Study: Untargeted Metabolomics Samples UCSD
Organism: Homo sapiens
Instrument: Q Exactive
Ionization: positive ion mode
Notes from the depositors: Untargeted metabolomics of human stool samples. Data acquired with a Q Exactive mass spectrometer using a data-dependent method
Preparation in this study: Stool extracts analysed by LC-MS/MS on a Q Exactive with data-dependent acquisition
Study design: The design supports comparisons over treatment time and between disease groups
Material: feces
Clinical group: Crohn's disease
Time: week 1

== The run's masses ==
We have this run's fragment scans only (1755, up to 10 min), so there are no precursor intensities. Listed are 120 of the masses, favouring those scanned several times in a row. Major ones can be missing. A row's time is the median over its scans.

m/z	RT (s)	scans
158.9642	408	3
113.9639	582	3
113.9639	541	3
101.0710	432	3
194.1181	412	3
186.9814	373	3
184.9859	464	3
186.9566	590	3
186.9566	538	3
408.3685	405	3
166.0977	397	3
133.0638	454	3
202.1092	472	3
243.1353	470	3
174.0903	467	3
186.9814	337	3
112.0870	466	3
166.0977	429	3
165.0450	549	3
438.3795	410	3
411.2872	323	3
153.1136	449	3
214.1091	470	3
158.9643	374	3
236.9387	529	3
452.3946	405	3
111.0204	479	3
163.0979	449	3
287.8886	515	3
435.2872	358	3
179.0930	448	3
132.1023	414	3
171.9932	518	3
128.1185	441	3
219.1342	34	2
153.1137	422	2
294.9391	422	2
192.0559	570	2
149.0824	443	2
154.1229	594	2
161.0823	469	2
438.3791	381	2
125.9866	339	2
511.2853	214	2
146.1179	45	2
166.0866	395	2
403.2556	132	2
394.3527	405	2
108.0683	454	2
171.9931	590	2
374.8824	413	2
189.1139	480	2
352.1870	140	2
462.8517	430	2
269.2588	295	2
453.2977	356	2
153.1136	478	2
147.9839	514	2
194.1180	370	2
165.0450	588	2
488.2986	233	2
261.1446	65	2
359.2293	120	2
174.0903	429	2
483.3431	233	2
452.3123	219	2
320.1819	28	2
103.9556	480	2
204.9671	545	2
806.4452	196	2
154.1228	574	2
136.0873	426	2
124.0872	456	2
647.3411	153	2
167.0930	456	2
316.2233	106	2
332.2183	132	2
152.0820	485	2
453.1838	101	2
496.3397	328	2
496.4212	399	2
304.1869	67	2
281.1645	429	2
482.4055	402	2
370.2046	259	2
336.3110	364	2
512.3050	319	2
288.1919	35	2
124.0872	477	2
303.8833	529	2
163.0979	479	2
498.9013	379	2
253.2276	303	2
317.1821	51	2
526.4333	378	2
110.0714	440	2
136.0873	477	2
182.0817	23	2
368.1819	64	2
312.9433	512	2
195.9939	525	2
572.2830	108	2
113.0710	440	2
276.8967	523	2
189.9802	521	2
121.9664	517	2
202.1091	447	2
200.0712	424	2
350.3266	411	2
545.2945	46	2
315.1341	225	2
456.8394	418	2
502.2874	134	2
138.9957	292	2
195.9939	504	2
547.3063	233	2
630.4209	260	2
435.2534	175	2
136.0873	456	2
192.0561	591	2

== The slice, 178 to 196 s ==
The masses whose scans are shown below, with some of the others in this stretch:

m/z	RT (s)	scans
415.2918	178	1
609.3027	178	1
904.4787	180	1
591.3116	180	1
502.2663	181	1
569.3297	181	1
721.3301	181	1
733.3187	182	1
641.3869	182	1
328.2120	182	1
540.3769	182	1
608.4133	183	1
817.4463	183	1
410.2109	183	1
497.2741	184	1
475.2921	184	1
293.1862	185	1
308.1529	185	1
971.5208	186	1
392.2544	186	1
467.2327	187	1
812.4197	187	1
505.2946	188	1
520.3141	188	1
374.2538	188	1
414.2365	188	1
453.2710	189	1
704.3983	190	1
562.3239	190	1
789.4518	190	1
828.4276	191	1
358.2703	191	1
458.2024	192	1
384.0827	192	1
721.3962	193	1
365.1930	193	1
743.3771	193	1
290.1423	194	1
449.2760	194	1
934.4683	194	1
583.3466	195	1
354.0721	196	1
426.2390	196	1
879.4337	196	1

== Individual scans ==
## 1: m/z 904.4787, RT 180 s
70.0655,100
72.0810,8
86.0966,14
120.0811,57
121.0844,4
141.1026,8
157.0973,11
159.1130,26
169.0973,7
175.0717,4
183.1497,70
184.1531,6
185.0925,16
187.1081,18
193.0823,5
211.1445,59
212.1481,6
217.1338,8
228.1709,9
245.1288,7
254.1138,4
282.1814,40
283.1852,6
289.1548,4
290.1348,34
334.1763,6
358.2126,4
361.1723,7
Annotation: Small ions: 169.0973 C8H13N2O2+, 159.1130 C7H15N2O2+, 157.0973 C7H13N2O2+, 141.1026 C7H13N2O+, 120.0811 C8H10N+, 86.0966 C5H12N+, 72.0810 C4H10N+, 70.0655 C4H8N+.

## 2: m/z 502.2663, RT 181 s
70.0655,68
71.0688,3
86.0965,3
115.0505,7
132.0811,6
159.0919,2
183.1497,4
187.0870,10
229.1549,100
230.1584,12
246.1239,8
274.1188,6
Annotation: The ion is C25H36N5O6+.
Peak assignments: m/z 70.0655 C4H8N+; m/z 115.0505 C4H7N2O2+; m/z 132.0811 C9H10N+; m/z 187.0870 C11H11N2O+; m/z 229.1549 C11H21N2O3+; m/z 246.1239 C13H16N3O2+; m/z 274.1188 C14H16N3O3+

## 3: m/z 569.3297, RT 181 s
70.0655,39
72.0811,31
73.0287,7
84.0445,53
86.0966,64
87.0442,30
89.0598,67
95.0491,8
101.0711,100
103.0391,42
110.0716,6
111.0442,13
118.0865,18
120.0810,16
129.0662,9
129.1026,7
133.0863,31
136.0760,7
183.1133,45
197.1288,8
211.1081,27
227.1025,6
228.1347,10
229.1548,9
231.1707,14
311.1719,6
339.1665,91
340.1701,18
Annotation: C26H45N6O8+; most likely C26H44N6O8 as [M+H]+. No structure assigned.
Candidates for C26H44N6O8 [M+H]+, with the chance of each: CC(C)CC(NC(=O)C(CCC(N)=O)NC(=O)C(NC(=O)C1CCC(=O)N1)C(C)C)C(=O)NC(C(=O)O)C(C)C (in silico): 0.07; CCC(C)C(NC(=O)C(CCC(N)=O)NC(=O)C(NC(=O)C1CCC(=O)N1)C(C)C)C(=O)NC(C(=O)O)C(C)C (in silico): 0.04; other: 0.89
Peak assignments: m/z 70.0655 C4H8N+; m/z 72.0811 C4H10N+; m/z 73.0287 C3H5O2+; m/z 84.0445 C4H6NO+; m/z 86.0966 C5H12N+; m/z 87.0442 C4H7O2+; m/z 89.0598 C4H9O2+; m/z 95.0491 C6H7O+; m/z 101.0711 C4H9N2O+; m/z 103.0391 C4H7O3+; m/z 110.0716 C5H8N3+; m/z 111.0442 C6H7O2+; m/z 118.0865 C5H12NO2+; m/z 120.0810 C8H10N+; m/z 129.0662 C5H9N2O2+; m/z 129.1026 C6H13N2O+; m/z 133.0863 C6H13O3+; m/z 136.0760 C8H10NO+; m/z 183.1133 C9H15N2O2+; m/z 197.1288 C10H17N2O2+; m/z 211.1081 C10H15N2O3+; m/z 227.1025 C10H15N2O4+; m/z 228.1347 C10H18N3O3+; m/z 229.1548 C11H21N2O3+; m/z 231.1707 C11H23N2O3+; m/z 311.1719 C14H23N4O4+; m/z 339.1665 C15H23N4O5+

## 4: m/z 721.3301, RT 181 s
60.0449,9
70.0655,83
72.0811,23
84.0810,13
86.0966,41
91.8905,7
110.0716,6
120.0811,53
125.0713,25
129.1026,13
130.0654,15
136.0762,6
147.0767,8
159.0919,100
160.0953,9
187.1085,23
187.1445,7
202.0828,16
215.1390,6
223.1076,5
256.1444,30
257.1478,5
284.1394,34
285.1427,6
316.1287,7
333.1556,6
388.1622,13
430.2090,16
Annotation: Ion formula probably C35H45N8O9+.
Peak assignments: m/z 60.0449 C2H6NO+; m/z 70.0655 C4H8N+; m/z 72.0811 C4H10N+; m/z 84.0810 C5H10N+; m/z 86.0966 C5H12N+; m/z 110.0716 C5H8N3+; m/z 120.0811 C8H10N+; m/z 125.0713 C6H9N2O+; m/z 129.1026 C6H13N2O+; m/z 130.0654 C9H8N+; m/z 136.0762 C8H10NO+; m/z 147.0767 C5H11N2O3+; m/z 159.0919 C10H11N2+; m/z 187.1085 C8H15N2O3+; m/z 187.1445 C9H19N2O2+; m/z 202.0828 C7H12N3O4+; m/z 215.1390 C10H19N2O3+; m/z 223.1076 C11H15N2O3+; m/z 256.1444 C15H18N3O+; m/z 284.1394 C16H18N3O2+; m/z 388.1622 C18H22N5O5+

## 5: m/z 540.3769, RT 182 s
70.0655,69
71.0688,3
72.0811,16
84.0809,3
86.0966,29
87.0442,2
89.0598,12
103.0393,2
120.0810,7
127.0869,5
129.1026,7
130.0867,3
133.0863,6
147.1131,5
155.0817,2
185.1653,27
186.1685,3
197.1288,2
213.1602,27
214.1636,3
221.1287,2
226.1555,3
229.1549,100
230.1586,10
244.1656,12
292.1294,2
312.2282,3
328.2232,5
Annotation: C27H50N5O6+; most likely C27H49N5O6 as [M+H]+. No structure assigned.
Peak assignments: m/z 70.0655 C4H8N+; m/z 72.0811 C4H10N+; m/z 86.0966 C5H12N+; m/z 120.0810 C8H10N+; m/z 127.0869 C6H11N2O+; m/z 129.1026 C6H13N2O+; m/z 147.1131 C6H15N2O2+; m/z 185.1653 C10H21N2O+; m/z 213.1602 C11H21N2O2+; m/z 229.1549 C11H21N2O3+; m/z 244.1656 C11H22N3O3+; m/z 328.2232 C16H30N3O4+

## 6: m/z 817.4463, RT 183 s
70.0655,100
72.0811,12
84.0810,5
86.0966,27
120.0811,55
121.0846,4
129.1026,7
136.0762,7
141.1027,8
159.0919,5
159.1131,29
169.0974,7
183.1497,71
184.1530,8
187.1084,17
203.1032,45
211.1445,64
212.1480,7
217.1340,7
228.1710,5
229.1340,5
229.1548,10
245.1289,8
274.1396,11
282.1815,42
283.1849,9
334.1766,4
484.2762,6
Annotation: Small ions: 169.0974 C8H13N2O2+, 159.1131 C7H15N2O2+, 159.0919 C10H11N2+, 141.1027 C7H13N2O+, 136.0762 C8H10NO+, 129.1026 C6H13N2O+, 120.0811 C8H10N+, 86.0966 C5H12N+, 84.0810 C5H10N+, 72.0811 C4H10N+, 70.0655 C4H8N+.

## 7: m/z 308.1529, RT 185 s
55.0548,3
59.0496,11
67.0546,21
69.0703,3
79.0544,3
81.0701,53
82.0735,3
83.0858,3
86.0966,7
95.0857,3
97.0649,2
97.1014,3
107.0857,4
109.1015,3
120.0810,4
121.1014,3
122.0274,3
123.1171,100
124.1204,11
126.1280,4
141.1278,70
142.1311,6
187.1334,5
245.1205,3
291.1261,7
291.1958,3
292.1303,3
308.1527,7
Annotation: The ion is C13H26NO5S+.
Peak assignments: m/z 59.0496 C3H7O+; m/z 67.0546 C5H7+; m/z 81.0701 C6H9+; m/z 86.0966 C5H12N+; m/z 120.0810 C8H10N+; m/z 123.1171 C9H15+; m/z 141.1278 C9H17O+; m/z 187.1334 C10H19O3+; m/z 291.1261 C13H23O5S+; m/z 308.1527 C13H26NO5S+ (precursor)

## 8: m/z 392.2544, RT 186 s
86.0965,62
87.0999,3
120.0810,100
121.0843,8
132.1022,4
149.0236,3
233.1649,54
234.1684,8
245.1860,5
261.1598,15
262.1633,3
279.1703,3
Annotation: C21H34N3O4+; most likely C21H33N3O4 as [M+H]+. No structure assigned. Class: Polypeptides.
Candidates for C21H33N3O4 [M+H]+, with the chance of each: Leu-Leu-Phe, CC(C)CC(N)C(=O)NC(CC(C)C)C(=O)NC(Cc1ccccc1)C(=O)O: 0.14; Ile-Leu-Phe, CCC(C)C(N)C(=O)NC(CC(C)C)C(=O)NC(Cc1ccccc1)C(=O)O: 0.05; Ile-Ile-Phe, CCC(C)C(N)C(=O)NC(C(=O)NC(Cc1ccccc1)C(=O)O)C(C)CC: 0.04; Leu-Ile-Phe, CCC(C)C(NC(=O)C(N)CC(C)C)C(=O)NC(Cc1ccccc1)C(=O)O: 0.03; other: 0.74
Peak assignments: m/z 86.0965 C5H12N+; m/z 120.0810 C8H10N+; m/z 233.1649 C14H21N2O+; m/z 245.1860 C12H25N2O3+; m/z 261.1598 C15H21N2O2+

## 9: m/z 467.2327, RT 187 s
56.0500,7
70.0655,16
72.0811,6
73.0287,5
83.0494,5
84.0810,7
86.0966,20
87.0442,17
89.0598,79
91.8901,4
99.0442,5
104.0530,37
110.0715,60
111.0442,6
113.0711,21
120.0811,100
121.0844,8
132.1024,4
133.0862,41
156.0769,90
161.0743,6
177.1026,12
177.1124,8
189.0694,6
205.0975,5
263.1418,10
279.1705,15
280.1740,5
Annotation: Small ions: 156.0769 C6H10N3O2+, 133.0862 C6H13O3+, 120.0811 C8H10N+, 113.0711 C5H9N2O+, 111.0442 C6H7O2+, 110.0715 C5H8N3+, 89.0598 C4H9O2+, 87.0442 C4H7O2+, 86.0966 C5H12N+, 84.0810 C5H10N+, 73.0287 C3H5O2+, 72.0811 C4H10N+, 70.0655 C4H8N+, 56.0500 C3H6N+. Ranked ion formulas (unconfirmed): C22H35N4O5S+ 0.48.

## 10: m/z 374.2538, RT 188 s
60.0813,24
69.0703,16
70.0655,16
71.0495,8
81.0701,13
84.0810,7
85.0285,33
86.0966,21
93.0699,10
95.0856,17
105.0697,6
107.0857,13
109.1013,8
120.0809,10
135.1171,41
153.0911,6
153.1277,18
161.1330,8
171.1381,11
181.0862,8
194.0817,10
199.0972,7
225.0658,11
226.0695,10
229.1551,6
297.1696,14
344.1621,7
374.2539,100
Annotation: Level 3: CAR 12:1;O2 | C19H35NO6 | [M+H]+. The places of the oxygens and of any double bond are not determined.
Peak assignments: m/z 60.0813 C3H10N+; m/z 69.0703 C5H9+; m/z 70.0655 C4H8N+; m/z 71.0495 C4H7O+; m/z 81.0701 C6H9+; m/z 84.0810 C5H10N+; m/z 85.0285 C4H5O2+; m/z 86.0966 C5H12N+; m/z 93.0699 C7H9+; m/z 95.0856 C7H11+; m/z 105.0697 C8H9+; m/z 107.0857 C8H11+; m/z 109.1013 C8H13+; m/z 120.0809 C8H10N+; m/z 135.1171 C10H15+; m/z 153.0911 C9H13O2+; m/z 153.1277 C10H17O+; m/z 161.1330 C12H17+; m/z 171.1381 C10H19O2+; m/z 181.0862 C10H13O3+; m/z 194.0817 C10H12NO3+; m/z 199.0972 C10H15O4+; m/z 297.1696 C16H25O5+; m/z 374.2539 C19H36NO6+ (precursor)

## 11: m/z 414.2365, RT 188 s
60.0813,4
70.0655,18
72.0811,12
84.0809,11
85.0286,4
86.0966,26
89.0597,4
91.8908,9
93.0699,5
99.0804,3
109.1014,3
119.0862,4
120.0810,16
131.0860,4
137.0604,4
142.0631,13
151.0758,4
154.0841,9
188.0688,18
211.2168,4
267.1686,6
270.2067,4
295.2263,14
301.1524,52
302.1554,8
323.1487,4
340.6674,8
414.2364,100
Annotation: Appears at about the same time as scan 8, and the two masses fit one molecule, C21H33N3O4, as [M+H]+ there and [M+Na]+ here. The ion is then C21H33N3NaO4+.
Candidates for C21H33N3O4 [M+Na]+, with the chance of each: Leu-Leu-Phe, CC(C)CC(N)C(=O)NC(CC(C)C)C(=O)NC(Cc1ccccc1)C(=O)O: 0.04; Ile-Leu-Phe, CCC(C)C(N)C(=O)NC(CC(C)C)C(=O)NC(Cc1ccccc1)C(=O)O: 0.04; Leu-Ile-Phe, CCC(C)C(NC(=O)C(N)CC(C)C)C(=O)NC(Cc1ccccc1)C(=O)O: 0.03; other: 0.89
Peak assignments: m/z 60.0813 C3H10N+; m/z 70.0655 C4H8N+; m/z 72.0811 C4H10N+; m/z 84.0809 C5H10N+; m/z 85.0286 C4H5O2+; m/z 86.0966 C5H12N+; m/z 93.0699 C7H9+; m/z 99.0804 C6H11O+; m/z 109.1014 C8H13+; m/z 119.0862 C9H11+; m/z 120.0810 C8H10N+; m/z 131.0860 C10H11+; m/z 137.0604 C8H9O2+; m/z 142.0631 C8H9NNa+; m/z 151.0758 C9H11O2+; m/z 154.0841 C6H13NNaO2+; m/z 188.0688 C9H11NNaO2+; m/z 211.2168 C13H27N2+; m/z 267.1686 C12H24N2NaO3+; m/z 270.2067 C15H28NO3+; m/z 301.1524 C15H22N2NaO3+; m/z 414.2364 C21H33N3NaO4+ (precursor)

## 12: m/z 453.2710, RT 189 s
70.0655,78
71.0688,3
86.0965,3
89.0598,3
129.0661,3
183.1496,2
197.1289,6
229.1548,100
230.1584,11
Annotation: The ion is C22H37N4O6+.
Peak assignments: m/z 70.0655 C4H8N+; m/z 197.1289 C10H17N2O2+; m/z 229.1548 C11H21N2O3+

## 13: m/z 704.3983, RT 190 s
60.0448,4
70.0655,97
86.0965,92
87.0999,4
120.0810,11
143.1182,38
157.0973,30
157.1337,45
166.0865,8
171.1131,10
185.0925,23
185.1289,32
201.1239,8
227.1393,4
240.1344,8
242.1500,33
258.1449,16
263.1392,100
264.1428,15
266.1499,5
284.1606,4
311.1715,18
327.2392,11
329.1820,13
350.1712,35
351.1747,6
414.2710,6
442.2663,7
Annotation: C34H54N7O9+; most likely C34H53N7O9 as [M+H]+. No structure assigned.
Peak assignments: m/z 70.0655 C4H8N+; m/z 86.0965 C5H12N+; m/z 120.0810 C8H10N+; m/z 143.1182 C7H15N2O+; m/z 157.0973 C7H13N2O2+; m/z 157.1337 C8H17N2O+; m/z 166.0865 C9H12NO2+; m/z 171.1131 C8H15N2O2+; m/z 185.0925 C8H13N2O3+; m/z 185.1289 C9H17N2O2+; m/z 201.1239 C9H17N2O3+; m/z 227.1393 C11H19N2O3+; m/z 240.1344 C11H18N3O3+; m/z 242.1500 C11H20N3O3+; m/z 258.1449 C11H20N3O4+; m/z 263.1392 C14H19N2O3+; m/z 327.2392 C16H31N4O3+; m/z 350.1712 C17H24N3O5+; m/z 442.2663 C20H36N5O6+

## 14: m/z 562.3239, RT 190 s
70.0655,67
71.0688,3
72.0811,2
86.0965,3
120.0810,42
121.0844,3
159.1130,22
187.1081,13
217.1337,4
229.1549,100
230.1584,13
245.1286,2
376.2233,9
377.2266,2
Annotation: C28H44N5O7+; most likely C28H43N5O7 as [M+H]+. No structure assigned. Class: Polypeptides.
Peak assignments: m/z 70.0655 C4H8N+; m/z 120.0810 C8H10N+; m/z 159.1130 C7H15N2O2+; m/z 187.1081 C8H15N2O3+; m/z 229.1549 C11H21N2O3+; m/z 376.2233 C20H30N3O4+

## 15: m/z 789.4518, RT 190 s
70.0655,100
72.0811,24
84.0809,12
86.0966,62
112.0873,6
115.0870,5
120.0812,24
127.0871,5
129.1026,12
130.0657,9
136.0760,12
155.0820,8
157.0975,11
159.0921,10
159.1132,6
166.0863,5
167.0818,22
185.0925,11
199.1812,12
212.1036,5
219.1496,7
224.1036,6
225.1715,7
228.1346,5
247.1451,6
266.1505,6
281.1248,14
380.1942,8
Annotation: Small ions: 167.0818 C8H11N2O2+, 159.1132 C7H15N2O2+, 159.0921 C10H11N2+, 157.0975 C7H13N2O2+, 155.0820 C7H11N2O2+, 136.0760 C8H10NO+, 130.0657 C9H8N+, 129.1026 C6H13N2O+, 120.0812 C8H10N+, 112.0873 C5H10N3+, 86.0966 C5H12N+, 84.0809 C5H10N+, 72.0811 C4H10N+, 70.0655 C4H8N+.

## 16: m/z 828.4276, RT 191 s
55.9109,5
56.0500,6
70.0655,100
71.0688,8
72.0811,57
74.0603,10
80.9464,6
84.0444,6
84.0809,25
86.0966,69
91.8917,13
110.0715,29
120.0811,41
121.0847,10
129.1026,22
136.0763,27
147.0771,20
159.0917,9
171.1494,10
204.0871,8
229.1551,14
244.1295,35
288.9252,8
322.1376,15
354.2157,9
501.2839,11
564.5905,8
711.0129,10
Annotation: C42H59N7NaO9+; most likely C42H59N7O9 as [M+Na]+. No structure assigned. Class: Polypeptides. Another ion of the same compound would help confirm this.
Peak assignments: m/z 56.0500 C3H6N+; m/z 70.0655 C4H8N+; m/z 72.0811 C4H10N+; m/z 74.0603 C3H8NO+; m/z 84.0444 C4H6NO+; m/z 84.0809 C5H10N+; m/z 86.0966 C5H12N+; m/z 110.0715 C5H8N3+; m/z 120.0811 C8H10N+; m/z 129.1026 C6H13N2O+; m/z 136.0763 C8H10NO+; m/z 147.0771 C5H11N2O3+; m/z 159.0917 C10H11N2+; m/z 171.1494 C9H19N2O+; m/z 204.0871 C8H14NO5+; m/z 229.1551 C11H21N2O3+; m/z 244.1295 C10H18N3O4+; m/z 322.1376 C13H21N3NaO5+; m/z 354.2157 C19H29N3NaO2+

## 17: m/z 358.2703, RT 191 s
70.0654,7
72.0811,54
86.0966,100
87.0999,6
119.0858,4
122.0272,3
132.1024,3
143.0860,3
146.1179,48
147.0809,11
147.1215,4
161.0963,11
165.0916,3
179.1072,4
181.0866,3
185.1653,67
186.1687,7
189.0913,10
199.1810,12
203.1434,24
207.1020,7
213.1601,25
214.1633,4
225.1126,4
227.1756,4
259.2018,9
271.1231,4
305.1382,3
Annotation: C18H36N3O4+; most likely C18H35N3O4 as [M+H]+. No structure assigned. Class: Polypeptides.
Peak assignments: m/z 70.0654 C4H8N+; m/z 72.0811 C4H10N+; m/z 86.0966 C5H12N+; m/z 146.1179 C7H16NO2+; m/z 147.0809 C10H11O+; m/z 161.0963 C11H13O+; m/z 179.1072 C11H15O2+; m/z 185.1653 C10H21N2O+; m/z 189.0913 C12H13O2+; m/z 199.1810 C11H23N2O+; m/z 213.1601 C11H21N2O2+; m/z 259.2018 C13H27N2O3+

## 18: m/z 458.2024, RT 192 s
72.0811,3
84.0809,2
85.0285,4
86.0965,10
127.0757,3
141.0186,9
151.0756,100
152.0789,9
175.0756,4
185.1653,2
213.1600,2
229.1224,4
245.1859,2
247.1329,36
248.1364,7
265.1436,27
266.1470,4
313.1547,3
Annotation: C21H32NO10+; most likely C21H28O10 as [M+NH4]+. No structure assigned. Class: Organooxygen compounds.
Candidates for C21H28O10 [M+NH4]+, with the chance of each: gamma-CEHC glucuronide, Cc1c(OC2OC(C(=O)O)C(O)C(O)C2O)cc2c(c1C)OC(C)(CCC(=O)O)CC2: 0.45; other: 0.55
Peak assignments: m/z 141.0186 C6H5O4+; m/z 151.0756 C9H11O2+; m/z 247.1329 C15H19O3+; m/z 265.1436 C15H21O4+

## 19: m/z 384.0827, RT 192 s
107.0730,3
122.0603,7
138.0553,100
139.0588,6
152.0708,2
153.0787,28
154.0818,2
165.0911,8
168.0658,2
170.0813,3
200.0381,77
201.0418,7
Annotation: Level 2: Pantoprazole | C16H15F2N3O4S | [M+H]+ | FC(F)Oc1ccc2nc(S(=O)Cc3nccc(OC)c3OC)[nH]c2c1.
Peak assignments: m/z 122.0603 C7H8NO+; m/z 152.0708 C8H10NO2+ from *Cc1nccc(OC)c1OC; m/z 153.0787 C8H11NO2+•

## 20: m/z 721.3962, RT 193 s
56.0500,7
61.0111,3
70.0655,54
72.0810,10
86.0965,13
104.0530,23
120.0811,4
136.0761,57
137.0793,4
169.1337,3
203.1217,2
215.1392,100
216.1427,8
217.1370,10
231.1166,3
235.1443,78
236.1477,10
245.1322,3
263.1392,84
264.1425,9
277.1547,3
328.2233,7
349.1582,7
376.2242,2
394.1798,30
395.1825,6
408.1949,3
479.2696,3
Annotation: Small ions: 136.0761 C8H10NO+, 86.0965 C5H12N+, 72.0810 C4H10N+, 70.0655 C4H8N+, 56.0500 C3H6N+.

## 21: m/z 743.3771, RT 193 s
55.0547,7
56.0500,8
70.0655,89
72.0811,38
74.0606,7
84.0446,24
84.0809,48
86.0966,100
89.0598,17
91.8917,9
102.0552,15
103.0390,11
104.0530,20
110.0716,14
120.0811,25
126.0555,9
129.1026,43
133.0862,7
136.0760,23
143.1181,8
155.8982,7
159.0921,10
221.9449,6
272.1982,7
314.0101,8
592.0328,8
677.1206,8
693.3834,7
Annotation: Small ions: 159.0921 C10H11N2+, 143.1181 C7H15N2O+, 136.0760 C8H10NO+, 133.0862 C6H13O3+, 129.1026 C6H13N2O+, 126.0555 C6H8NO2+, 120.0811 C8H10N+, 110.0716 C5H8N3+, 103.0390 C4H7O3+, 102.0552 C4H8NO2+, 89.0598 C4H9O2+, 86.0966 C5H12N+, 84.0809 C5H10N+, 84.0446 C4H6NO+, 74.0606 C3H8NO+, 72.0811 C4H10N+, 70.0655 C4H8N+, 56.0500 C3H6N+, 55.0547 C4H7+. Ranked ion formulas (unconfirmed): C41H55N6O3S2+ 0.26.

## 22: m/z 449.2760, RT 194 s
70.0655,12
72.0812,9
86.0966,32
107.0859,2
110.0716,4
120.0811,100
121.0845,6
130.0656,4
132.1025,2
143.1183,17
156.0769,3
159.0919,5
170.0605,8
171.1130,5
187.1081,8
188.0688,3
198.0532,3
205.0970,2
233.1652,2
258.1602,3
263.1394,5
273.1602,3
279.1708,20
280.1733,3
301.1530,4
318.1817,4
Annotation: C23H37N4O5+; most likely C23H36N4O5 as [M+H]+. No structure assigned. This scan alone may not settle the call.
Peak assignments: m/z 70.0655 C4H8N+; m/z 72.0812 C4H10N+; m/z 86.0966 C5H12N+; m/z 120.0811 C8H10N+; m/z 130.0656 C9H8N+; m/z 143.1183 C7H15N2O+; m/z 159.0919 C10H11N2+; m/z 170.0605 C11H8NO+; m/z 171.1130 C8H15N2O2+; m/z 187.1081 C8H15N2O3+; m/z 263.1394 C14H19N2O3+; m/z 279.1708 C15H23N2O3+

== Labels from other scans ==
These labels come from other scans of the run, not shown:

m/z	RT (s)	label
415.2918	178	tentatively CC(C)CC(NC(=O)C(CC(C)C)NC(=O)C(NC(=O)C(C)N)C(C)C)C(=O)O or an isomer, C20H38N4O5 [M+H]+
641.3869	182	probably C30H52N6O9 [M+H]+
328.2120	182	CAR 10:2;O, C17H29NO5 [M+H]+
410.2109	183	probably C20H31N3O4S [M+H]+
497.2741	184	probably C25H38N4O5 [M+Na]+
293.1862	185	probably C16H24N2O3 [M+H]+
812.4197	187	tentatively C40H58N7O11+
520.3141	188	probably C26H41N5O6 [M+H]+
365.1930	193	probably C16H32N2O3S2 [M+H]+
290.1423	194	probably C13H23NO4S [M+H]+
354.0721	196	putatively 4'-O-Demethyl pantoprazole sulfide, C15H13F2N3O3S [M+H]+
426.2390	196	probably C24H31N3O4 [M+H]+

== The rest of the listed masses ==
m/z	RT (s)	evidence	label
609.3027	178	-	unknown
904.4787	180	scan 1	unknown
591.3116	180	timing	probably [M+Na]+ of the molecule that gives 569.3297 (C26H44N6O8)
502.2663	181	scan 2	C25H36N5O6+
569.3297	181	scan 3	probably C26H44N6O8 [M+H]+
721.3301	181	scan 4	tentatively C35H45N8O9+
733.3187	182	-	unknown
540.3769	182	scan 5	probably C27H49N5O6 [M+H]+
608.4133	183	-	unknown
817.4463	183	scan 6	unknown
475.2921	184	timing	probably [M+H]+ of the molecule that gives 497.2741 (C25H38N4O5)
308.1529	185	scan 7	C13H26NO5S+
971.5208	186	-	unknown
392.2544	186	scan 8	probably C21H33N3O4 [M+H]+
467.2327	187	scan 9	unknown
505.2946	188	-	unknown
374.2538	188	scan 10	CAR 12:1;O2, C19H35NO6 [M+H]+
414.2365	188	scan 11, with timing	probably [M+Na]+ of the molecule that gives 392.2544 (C21H33N3O4)
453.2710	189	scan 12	C22H37N4O6+
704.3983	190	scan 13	probably C34H53N7O9 [M+H]+
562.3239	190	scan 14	probably C28H43N5O7 [M+H]+
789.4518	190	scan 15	unknown
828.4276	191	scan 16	probably C42H59N7O9 [M+Na]+
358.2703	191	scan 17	probably C18H35N3O4 [M+H]+
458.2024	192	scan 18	probably C21H28O10 [M+NH4]+
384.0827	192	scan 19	putatively Pantoprazole, C16H15F2N3O4S [M+H]+
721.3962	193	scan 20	unknown
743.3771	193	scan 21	unknown
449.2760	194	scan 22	probably C23H36N4O5 [M+H]+
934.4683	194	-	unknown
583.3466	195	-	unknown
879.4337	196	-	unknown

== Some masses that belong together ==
- At 181 s, 2 masses probably come from one molecule, C26H44N6O8: 569.3297 [M+H]+ and 591.3116 [M+Na]+.
- At 184 s, 2 masses probably come from one molecule, C25H38N4O5: 497.2741 [M+Na]+ and 475.2921 [M+H]+.
- At 186 s, 2 masses probably come from one molecule, C21H33N3O4: 392.2544 [M+H]+ and 414.2365 [M+Na]+.